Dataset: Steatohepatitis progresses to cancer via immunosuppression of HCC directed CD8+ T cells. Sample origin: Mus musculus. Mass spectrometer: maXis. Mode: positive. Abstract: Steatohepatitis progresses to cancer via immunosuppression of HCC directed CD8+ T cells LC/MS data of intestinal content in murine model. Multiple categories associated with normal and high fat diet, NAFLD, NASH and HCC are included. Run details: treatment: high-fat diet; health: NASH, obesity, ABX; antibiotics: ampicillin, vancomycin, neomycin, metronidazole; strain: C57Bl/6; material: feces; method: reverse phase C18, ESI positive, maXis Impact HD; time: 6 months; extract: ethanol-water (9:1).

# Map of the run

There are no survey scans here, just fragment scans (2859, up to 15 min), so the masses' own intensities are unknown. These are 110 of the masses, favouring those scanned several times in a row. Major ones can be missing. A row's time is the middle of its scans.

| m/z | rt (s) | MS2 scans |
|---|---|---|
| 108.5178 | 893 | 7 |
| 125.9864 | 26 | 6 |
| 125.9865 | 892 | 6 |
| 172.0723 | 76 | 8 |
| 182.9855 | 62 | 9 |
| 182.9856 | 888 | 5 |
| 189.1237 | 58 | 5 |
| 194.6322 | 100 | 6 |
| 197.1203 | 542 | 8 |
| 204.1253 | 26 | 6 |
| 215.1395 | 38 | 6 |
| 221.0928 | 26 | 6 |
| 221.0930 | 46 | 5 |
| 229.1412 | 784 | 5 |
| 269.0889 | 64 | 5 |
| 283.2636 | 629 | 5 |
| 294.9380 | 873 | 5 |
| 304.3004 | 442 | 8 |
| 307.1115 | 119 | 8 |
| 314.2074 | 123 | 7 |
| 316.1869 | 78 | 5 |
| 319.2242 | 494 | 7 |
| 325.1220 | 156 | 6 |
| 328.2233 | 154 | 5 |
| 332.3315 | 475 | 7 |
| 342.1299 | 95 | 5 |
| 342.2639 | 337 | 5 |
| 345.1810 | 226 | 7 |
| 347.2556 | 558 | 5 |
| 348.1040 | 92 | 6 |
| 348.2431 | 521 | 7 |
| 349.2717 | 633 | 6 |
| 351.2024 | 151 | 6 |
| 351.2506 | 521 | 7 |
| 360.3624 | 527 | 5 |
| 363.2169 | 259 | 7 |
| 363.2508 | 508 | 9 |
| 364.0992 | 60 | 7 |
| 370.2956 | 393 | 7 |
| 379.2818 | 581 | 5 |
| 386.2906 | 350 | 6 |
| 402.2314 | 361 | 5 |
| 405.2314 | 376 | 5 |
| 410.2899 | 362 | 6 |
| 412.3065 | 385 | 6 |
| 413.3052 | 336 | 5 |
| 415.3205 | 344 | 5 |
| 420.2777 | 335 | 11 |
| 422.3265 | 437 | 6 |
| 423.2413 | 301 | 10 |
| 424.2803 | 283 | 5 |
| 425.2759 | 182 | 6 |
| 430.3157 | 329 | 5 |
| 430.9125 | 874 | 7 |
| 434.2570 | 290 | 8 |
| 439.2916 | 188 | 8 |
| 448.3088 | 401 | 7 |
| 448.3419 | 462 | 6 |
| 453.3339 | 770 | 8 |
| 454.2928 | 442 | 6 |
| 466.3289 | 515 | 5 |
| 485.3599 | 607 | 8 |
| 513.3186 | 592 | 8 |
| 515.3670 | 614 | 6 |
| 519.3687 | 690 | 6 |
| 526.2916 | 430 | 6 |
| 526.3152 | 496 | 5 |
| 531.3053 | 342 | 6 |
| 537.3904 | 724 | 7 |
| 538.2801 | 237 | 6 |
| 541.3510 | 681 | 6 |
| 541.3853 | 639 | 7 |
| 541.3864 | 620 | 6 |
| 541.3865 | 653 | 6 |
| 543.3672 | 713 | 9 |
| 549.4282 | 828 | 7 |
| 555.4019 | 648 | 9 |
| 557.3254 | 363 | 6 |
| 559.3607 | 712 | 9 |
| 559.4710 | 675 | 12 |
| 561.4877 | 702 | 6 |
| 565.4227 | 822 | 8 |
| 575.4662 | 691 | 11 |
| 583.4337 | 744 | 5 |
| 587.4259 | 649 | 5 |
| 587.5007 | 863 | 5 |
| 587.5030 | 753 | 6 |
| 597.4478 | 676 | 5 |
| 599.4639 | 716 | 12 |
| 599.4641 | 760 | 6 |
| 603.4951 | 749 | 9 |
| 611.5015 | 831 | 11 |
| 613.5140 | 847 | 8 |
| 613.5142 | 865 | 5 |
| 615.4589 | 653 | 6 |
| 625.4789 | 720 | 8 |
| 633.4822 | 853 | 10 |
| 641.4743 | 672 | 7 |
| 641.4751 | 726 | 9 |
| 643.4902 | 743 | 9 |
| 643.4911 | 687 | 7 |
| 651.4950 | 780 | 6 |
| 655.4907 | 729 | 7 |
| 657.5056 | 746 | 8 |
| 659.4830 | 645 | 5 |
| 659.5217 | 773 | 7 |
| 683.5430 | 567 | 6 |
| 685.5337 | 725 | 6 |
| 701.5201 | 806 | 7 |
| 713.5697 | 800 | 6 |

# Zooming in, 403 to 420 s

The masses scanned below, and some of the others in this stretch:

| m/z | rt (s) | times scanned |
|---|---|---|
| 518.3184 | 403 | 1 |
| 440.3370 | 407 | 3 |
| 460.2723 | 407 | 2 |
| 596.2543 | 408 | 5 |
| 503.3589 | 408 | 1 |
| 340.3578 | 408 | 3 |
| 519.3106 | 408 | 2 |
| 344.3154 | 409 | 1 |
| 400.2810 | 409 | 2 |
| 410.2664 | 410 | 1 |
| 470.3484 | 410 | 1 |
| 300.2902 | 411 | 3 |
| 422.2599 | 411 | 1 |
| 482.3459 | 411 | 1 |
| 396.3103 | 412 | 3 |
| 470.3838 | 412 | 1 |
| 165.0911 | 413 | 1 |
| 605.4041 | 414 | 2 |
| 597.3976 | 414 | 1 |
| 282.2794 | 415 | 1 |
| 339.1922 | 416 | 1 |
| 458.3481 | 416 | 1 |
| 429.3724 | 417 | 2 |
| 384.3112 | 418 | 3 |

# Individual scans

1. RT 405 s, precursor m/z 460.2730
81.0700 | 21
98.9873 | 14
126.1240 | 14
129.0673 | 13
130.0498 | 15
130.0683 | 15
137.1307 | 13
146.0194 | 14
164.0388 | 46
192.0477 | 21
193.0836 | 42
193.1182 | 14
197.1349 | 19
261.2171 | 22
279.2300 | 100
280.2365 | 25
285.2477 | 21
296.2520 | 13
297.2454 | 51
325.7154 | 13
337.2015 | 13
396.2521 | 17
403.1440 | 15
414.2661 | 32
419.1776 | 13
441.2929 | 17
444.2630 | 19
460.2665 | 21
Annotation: Ion formula probably C23H42NO6S+. A better scan would help confirm this.

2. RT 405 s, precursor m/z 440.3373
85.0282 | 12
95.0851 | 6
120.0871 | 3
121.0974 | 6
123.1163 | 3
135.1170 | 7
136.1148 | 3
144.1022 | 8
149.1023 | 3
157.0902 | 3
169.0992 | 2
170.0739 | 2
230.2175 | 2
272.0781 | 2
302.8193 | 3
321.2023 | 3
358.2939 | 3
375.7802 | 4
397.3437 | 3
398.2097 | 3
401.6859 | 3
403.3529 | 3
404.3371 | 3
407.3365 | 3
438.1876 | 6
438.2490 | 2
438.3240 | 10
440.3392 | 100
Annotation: [M+H]+ of CAR 18:2;O, C25H45NO5 (rule-based lipid annotation).
Annotated peaks:
440.3392 C25H46NO5+ precursor
144.1022 C7H14NO2+
135.1170 C10H15+
123.1163 C9H15+
95.0851 C7H11+
85.0282 C4H5O2+

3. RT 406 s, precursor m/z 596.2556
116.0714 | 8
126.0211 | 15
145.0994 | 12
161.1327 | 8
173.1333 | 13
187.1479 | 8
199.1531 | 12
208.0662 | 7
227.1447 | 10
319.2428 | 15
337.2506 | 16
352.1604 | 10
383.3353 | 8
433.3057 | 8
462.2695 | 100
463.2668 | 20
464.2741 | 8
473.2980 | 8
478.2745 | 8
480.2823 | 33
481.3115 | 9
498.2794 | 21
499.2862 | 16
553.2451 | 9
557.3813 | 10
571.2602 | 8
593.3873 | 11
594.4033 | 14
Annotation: C26H46NO10S2+; most likely C26H45NO10S2 as [M+H]+. No structure assigned. Confidence 0.84.
Chance of each structure for C26H45NO10S2 [M+H]+:
3-Sulfocholyltaurine, CC(CCC(=O)NCCS(=O)(=O)O)C1CCC2C3C(O)CC4CC(OS(=O)(=O)O)CCC4(C)C3CC(O)C12C: 0.20
CC(CCC(=O)NCCS(=O)(=O)O)C1CCC2C3C(OS(=O)(=O)O)C(O)C4CC(O)CCC4(C)C3CCC12C: 0.07
CC(CCC(=O)NCCS(=O)(=O)O)C1CCC2C3C(OS(=O)(=O)O)CC4CC(O)CCC4(C)C3CC(O)C12C: 0.07
something else: 0.66
Annotated peaks:
319.2428 C24H31+
187.1479 C14H19+
173.1333 C13H17+
161.1327 C12H17+
126.0211 C2H8NO3S+
116.0714 C5H10NO2+

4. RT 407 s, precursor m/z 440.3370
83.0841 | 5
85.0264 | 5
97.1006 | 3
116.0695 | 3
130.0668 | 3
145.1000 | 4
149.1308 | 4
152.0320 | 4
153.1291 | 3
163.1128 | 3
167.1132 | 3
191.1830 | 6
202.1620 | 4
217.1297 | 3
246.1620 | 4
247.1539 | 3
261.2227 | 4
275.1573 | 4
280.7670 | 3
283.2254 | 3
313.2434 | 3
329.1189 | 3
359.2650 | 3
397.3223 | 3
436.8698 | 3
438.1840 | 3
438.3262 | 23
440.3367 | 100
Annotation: Ion formula probably C25H46NO5+. A better scan would help confirm this.

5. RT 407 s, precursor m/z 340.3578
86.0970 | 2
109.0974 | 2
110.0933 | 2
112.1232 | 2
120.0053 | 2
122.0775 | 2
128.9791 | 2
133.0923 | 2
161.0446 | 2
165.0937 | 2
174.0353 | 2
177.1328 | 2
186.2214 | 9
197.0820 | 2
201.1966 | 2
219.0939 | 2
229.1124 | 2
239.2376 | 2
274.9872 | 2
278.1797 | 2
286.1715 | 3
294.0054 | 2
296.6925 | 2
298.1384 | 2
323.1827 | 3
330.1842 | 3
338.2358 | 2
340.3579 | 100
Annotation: Ion formula probably C22H46NO+. A better scan would help confirm this.

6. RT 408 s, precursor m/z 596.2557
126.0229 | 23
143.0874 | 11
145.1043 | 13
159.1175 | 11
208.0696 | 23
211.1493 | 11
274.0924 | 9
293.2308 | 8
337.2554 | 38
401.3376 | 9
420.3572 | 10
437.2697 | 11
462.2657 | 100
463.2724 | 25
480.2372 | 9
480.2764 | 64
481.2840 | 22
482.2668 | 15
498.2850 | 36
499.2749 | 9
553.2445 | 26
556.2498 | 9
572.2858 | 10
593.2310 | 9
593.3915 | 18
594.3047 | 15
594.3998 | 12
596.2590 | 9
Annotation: Ion formula C26H46NO10S2+; adduct and structure open. Confidence 0.94.
Chance of each structure for C26H45NO10S2 [M+H]+:
3-Sulfocholyltaurine, CC(CCC(=O)NCCS(=O)(=O)O)C1CCC2C3C(O)CC4CC(OS(=O)(=O)O)CCC4(C)C3CC(O)C12C: 0.14
CC(CCC(=O)NCCS(=O)(=O)O)C1CCC2C3C(OS(=O)(=O)O)C(O)C4CC(O)CCC4(C)C3CCC12C: 0.09
CC(CCC(=O)NCCS(=O)(=O)O)C1CCC2C3C(OS(=O)(=O)O)CC4CC(O)CCC4(C)C3CC(O)C12C: 0.08
something else: 0.69
Annotated peaks:
596.2590 C26H46NO10S2+ precursor
481.2840 C23H45O8S+
463.2724 C23H43O7S+
337.2554 C21H37OS+
293.2308 C19H33S+
159.1175 C12H15+
145.1043 C8H17S+
126.0229 C2H8NO3S+

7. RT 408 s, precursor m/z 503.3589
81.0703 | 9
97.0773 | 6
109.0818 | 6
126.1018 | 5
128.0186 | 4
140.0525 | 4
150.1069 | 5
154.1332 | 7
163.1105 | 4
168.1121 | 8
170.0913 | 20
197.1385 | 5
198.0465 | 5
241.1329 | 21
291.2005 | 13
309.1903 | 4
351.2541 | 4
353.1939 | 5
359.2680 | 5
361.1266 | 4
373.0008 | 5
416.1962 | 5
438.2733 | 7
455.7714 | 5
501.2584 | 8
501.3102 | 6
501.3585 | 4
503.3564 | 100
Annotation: Fragments with one fitting formula: 81.0703 C6H9+.

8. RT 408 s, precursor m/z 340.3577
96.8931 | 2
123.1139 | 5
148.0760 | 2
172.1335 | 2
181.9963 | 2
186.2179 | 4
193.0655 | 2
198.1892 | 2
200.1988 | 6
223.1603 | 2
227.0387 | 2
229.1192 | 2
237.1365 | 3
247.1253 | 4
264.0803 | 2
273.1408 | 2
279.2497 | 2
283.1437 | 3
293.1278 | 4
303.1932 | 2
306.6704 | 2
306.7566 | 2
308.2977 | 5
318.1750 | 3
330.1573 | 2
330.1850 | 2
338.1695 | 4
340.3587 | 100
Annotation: Ion formula probably C22H46NO+. A better scan would help confirm this.

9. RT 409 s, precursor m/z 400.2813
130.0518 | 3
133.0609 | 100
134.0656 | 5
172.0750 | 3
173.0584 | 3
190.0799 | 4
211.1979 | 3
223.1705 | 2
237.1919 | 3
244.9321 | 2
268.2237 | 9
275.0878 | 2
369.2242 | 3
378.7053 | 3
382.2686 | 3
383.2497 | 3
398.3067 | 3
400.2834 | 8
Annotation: Ion formula probably C20H38N3O5+. A better scan would help confirm this. Confidence 0.69.
Chance of each structure for C20H37N3O5 [M+H]+:
CCCCCCCCCCCCCC(=O)NCC(=O)NC(CC(N)=O)C(=O)O: 0.27
something else: 0.73
Annotated peaks:
400.2834 C20H38N3O5+ precursor
133.0609 C4H9N2O3+

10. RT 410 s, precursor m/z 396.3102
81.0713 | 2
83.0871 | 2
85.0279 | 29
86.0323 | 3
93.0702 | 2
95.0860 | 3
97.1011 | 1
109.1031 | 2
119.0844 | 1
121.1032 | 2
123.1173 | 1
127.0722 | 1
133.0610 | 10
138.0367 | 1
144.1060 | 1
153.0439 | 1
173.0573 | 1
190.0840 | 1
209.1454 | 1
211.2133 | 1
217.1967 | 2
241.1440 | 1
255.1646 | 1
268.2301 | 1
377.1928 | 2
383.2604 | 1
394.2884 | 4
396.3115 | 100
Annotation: Ion formula C23H42NO4+; adduct and structure open. Confidence 0.98. Class: Fatty Acyls.
Annotated peaks:
396.3115 C23H42NO4+ precursor
123.1173 C9H15+
95.0860 C7H11+
93.0702 C7H9+
85.0279 C4H5O2+

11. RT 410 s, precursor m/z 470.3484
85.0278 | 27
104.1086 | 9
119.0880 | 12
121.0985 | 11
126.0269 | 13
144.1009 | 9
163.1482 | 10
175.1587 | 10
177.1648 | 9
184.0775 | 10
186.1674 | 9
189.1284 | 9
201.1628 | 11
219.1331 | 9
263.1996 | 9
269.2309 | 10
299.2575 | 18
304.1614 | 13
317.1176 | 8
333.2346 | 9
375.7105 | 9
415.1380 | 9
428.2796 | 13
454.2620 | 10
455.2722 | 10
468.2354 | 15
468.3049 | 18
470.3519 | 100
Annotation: [M+H]+ of CAR 19:2;O2, C26H47NO6 (rule-based lipid annotation).
Annotated peaks:
470.3519 C26H48NO6+ precursor
299.2575 C18H35O3+
189.1284 C13H17O+
177.1648 C13H21+
163.1482 C12H19+
85.0278 C4H5O2+

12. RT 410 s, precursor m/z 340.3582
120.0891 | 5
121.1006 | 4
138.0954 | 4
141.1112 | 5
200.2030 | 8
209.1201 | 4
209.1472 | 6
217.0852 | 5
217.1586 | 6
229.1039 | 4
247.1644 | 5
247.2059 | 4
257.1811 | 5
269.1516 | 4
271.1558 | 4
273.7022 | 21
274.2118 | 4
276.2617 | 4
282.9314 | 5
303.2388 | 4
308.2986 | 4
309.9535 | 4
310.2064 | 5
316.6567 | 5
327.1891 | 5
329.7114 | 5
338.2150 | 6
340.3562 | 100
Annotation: Ion formula probably C22H46NO+. A better scan would help confirm this.

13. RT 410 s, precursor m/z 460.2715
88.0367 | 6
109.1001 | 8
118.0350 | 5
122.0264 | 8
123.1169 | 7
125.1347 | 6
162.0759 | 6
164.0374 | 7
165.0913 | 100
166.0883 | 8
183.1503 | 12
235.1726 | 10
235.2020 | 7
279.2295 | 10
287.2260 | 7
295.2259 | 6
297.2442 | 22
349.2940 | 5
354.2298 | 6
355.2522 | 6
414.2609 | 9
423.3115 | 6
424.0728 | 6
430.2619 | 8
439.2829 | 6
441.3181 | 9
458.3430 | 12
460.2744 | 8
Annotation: Ion formula probably C23H42NO6S+. A better scan would help confirm this. Confidence 0.76.
Annotated peaks:
460.2744 C23H42NO6S+ precursor
430.2619 C22H40NO5S+ (CH2O lost)
354.2298 C16H36NO5S+
297.2442 C21H31N+•
295.2259 C18H31O3+
235.1726 C12H27O2S+
165.0913 C10H13O2+
164.0374 C5H10NO3S+
162.0759 C6H12NO4+
123.1169 C9H15+
122.0264 C3H8NO2S+

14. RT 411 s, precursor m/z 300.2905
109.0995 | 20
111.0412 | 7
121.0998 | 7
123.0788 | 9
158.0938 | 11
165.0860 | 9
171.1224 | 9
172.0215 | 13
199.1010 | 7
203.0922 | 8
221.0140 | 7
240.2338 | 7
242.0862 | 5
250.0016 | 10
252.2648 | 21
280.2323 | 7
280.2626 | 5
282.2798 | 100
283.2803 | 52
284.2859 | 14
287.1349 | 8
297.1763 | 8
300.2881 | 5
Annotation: Ion formula C18H38NO2+; adduct and structure open. Some main peaks are unassigned, so the spectrum may be mixed.

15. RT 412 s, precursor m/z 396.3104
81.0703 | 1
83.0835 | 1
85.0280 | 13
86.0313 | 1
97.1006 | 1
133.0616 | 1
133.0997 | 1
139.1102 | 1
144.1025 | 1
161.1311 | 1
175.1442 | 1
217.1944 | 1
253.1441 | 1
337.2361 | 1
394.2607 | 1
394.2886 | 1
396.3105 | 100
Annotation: Fragments are those of a acylcarnitine. Mass fits CAR 16:2, C23H41NO4, as [M+H]+.
Annotated peaks:
396.3105 C23H42NO4+ precursor
253.1441 C14H21O4+
217.1944 C16H25+
144.1025 C7H14NO2+
97.1006 C7H13+
85.0280 C4H5O2+
81.0703 C6H9+

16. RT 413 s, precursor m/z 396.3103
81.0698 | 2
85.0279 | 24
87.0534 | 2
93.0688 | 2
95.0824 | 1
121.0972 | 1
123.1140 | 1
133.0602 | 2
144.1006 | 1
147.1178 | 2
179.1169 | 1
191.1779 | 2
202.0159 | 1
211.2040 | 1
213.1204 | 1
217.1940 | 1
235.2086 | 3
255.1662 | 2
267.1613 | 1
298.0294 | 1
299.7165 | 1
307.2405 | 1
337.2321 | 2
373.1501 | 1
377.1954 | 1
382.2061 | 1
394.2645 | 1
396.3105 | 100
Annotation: Ion formula probably C23H42NO4+. Confidence 0.88.
Annotated peaks:
396.3105 C23H42NO4+ precursor
147.1178 C11H15+
85.0279 C4H5O2+
81.0698 C6H9+

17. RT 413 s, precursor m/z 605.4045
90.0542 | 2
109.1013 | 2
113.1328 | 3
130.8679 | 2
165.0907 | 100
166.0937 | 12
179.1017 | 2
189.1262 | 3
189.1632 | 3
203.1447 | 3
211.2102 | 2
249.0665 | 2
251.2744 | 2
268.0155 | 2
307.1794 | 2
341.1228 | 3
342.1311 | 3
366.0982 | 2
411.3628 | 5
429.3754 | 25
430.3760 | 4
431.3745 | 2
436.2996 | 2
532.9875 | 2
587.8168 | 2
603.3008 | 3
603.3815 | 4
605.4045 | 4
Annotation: Ion formula probably C35H57O8+. A better scan would help confirm this. Confidence 0.82.
Annotated peaks:
605.4045 C35H57O8+ precursor
411.3628 C29H47O+
165.0907 C10H13O2+

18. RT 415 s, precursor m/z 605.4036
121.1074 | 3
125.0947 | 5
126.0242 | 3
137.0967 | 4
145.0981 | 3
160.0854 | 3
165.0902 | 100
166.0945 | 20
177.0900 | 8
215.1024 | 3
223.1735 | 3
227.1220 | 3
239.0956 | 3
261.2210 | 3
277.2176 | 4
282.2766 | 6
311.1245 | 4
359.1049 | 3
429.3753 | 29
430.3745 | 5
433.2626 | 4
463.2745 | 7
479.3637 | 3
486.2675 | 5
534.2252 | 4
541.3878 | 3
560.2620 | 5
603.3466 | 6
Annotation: Ion formula probably C35H57O8+. A better scan would help confirm this. Confidence 0.76.
Annotated peaks:
165.0902 C10H13O2+
137.0967 C9H13O+

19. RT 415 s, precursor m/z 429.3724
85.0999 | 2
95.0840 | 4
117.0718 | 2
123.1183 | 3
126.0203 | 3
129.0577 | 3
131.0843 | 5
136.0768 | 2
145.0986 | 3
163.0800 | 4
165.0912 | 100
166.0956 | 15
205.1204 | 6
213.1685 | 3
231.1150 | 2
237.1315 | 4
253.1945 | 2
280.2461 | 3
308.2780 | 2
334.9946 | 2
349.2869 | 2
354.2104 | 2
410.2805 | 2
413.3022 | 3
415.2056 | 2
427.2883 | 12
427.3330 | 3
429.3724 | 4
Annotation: Ion formula probably C29H49O2+. A better scan would help confirm this. Confidence 0.82.
Annotated peaks:
429.3724 C29H49O2+ precursor
165.0912 C10H13O2+

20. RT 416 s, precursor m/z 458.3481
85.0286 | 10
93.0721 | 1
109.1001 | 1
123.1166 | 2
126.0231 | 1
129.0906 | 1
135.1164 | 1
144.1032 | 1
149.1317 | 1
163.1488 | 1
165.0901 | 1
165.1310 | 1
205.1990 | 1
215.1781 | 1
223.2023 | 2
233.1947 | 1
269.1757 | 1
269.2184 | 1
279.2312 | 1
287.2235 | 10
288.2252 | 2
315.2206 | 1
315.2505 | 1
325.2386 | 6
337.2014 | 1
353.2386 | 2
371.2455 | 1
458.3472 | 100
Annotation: Lipid: CAR 18:1;O2 (C25H47NO6, [M+H]+). Only the carbons, unsaturation and extra oxygens of the chain are known.
Annotated peaks:
458.3472 C25H48NO6+ precursor
325.2386 C19H33O4+
279.2312 C18H31O2+
269.1757 C15H25O4+
163.1488 C12H19+
149.1317 C11H17+
135.1164 C10H15+
129.0906 C7H13O2+
123.1166 C9H15+
85.0286 C4H5O2+

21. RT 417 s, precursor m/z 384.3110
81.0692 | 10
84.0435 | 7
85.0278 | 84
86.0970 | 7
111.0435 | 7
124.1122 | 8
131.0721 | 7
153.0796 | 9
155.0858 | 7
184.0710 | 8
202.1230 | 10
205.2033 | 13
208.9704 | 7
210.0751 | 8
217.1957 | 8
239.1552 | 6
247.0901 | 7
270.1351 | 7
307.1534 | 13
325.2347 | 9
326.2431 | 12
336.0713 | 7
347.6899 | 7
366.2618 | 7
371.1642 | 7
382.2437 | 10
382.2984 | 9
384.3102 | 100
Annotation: Ion formula probably C22H42NO4+. Confidence 0.84. Class: Fatty Acyls.
Annotated peaks:
384.3102 C22H42NO4+ precursor
202.1230 C13H16NO+
155.0858 C12H11+
124.1122 C8H14N+
111.0435 C6H7O2+
86.0970 C5H12N+
85.0278 C4H5O2+
84.0435 C4H6NO+
81.0692 C6H9+

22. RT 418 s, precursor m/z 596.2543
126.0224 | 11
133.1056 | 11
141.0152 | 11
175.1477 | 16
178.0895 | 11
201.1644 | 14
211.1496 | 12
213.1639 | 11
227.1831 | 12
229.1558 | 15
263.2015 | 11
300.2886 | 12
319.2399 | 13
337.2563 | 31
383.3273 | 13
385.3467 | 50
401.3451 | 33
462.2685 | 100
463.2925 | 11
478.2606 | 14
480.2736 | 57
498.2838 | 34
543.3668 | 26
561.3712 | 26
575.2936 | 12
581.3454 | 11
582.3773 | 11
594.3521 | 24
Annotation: Ion formula probably C26H46NO10S2+. Confidence 0.58.
Annotated peaks:
498.2838 C26H42O9+•
462.2685 C22H40NO9+
337.2563 C21H37OS+
263.2015 C17H27O2+
227.1831 C14H27S+
213.1639 C16H21+
201.1644 C15H21+
178.0895 C7H16NO2S+
175.1477 C13H19+
126.0224 C2H8NO3S+

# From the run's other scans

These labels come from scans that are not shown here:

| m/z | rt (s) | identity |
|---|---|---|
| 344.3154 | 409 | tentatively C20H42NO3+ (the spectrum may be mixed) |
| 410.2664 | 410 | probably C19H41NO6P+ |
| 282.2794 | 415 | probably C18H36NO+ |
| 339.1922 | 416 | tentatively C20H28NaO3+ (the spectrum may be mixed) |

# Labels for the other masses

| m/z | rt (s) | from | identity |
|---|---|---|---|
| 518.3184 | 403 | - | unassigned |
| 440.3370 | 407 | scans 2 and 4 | CAR 18:2;O, C25H45NO5 [M+H]+ |
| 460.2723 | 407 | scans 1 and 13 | tentatively C23H42NO6S+ |
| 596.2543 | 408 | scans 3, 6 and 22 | probably C26H45NO10S2 [M+H]+ |
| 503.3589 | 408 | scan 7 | unassigned |
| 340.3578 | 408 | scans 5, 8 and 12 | tentatively C22H46NO+ |
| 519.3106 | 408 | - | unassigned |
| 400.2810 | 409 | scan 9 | tentatively C20H38N3O5+ |
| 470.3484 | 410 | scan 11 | CAR 19:2;O2, C26H47NO6 [M+H]+ |
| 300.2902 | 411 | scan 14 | probably C18H38NO2+ (the spectrum may be mixed) |
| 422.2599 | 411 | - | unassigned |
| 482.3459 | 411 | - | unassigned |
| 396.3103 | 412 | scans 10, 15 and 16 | CAR 16:2, C23H41NO4 [M+H]+ |
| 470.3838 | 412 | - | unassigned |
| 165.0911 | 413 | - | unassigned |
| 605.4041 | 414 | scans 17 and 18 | tentatively C35H57O8+ |
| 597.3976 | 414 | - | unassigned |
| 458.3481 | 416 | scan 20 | CAR 18:1;O2, C25H47NO6 [M+H]+ |
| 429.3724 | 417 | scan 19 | tentatively C29H49O2+ |
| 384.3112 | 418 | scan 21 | tentatively C22H42NO4+ |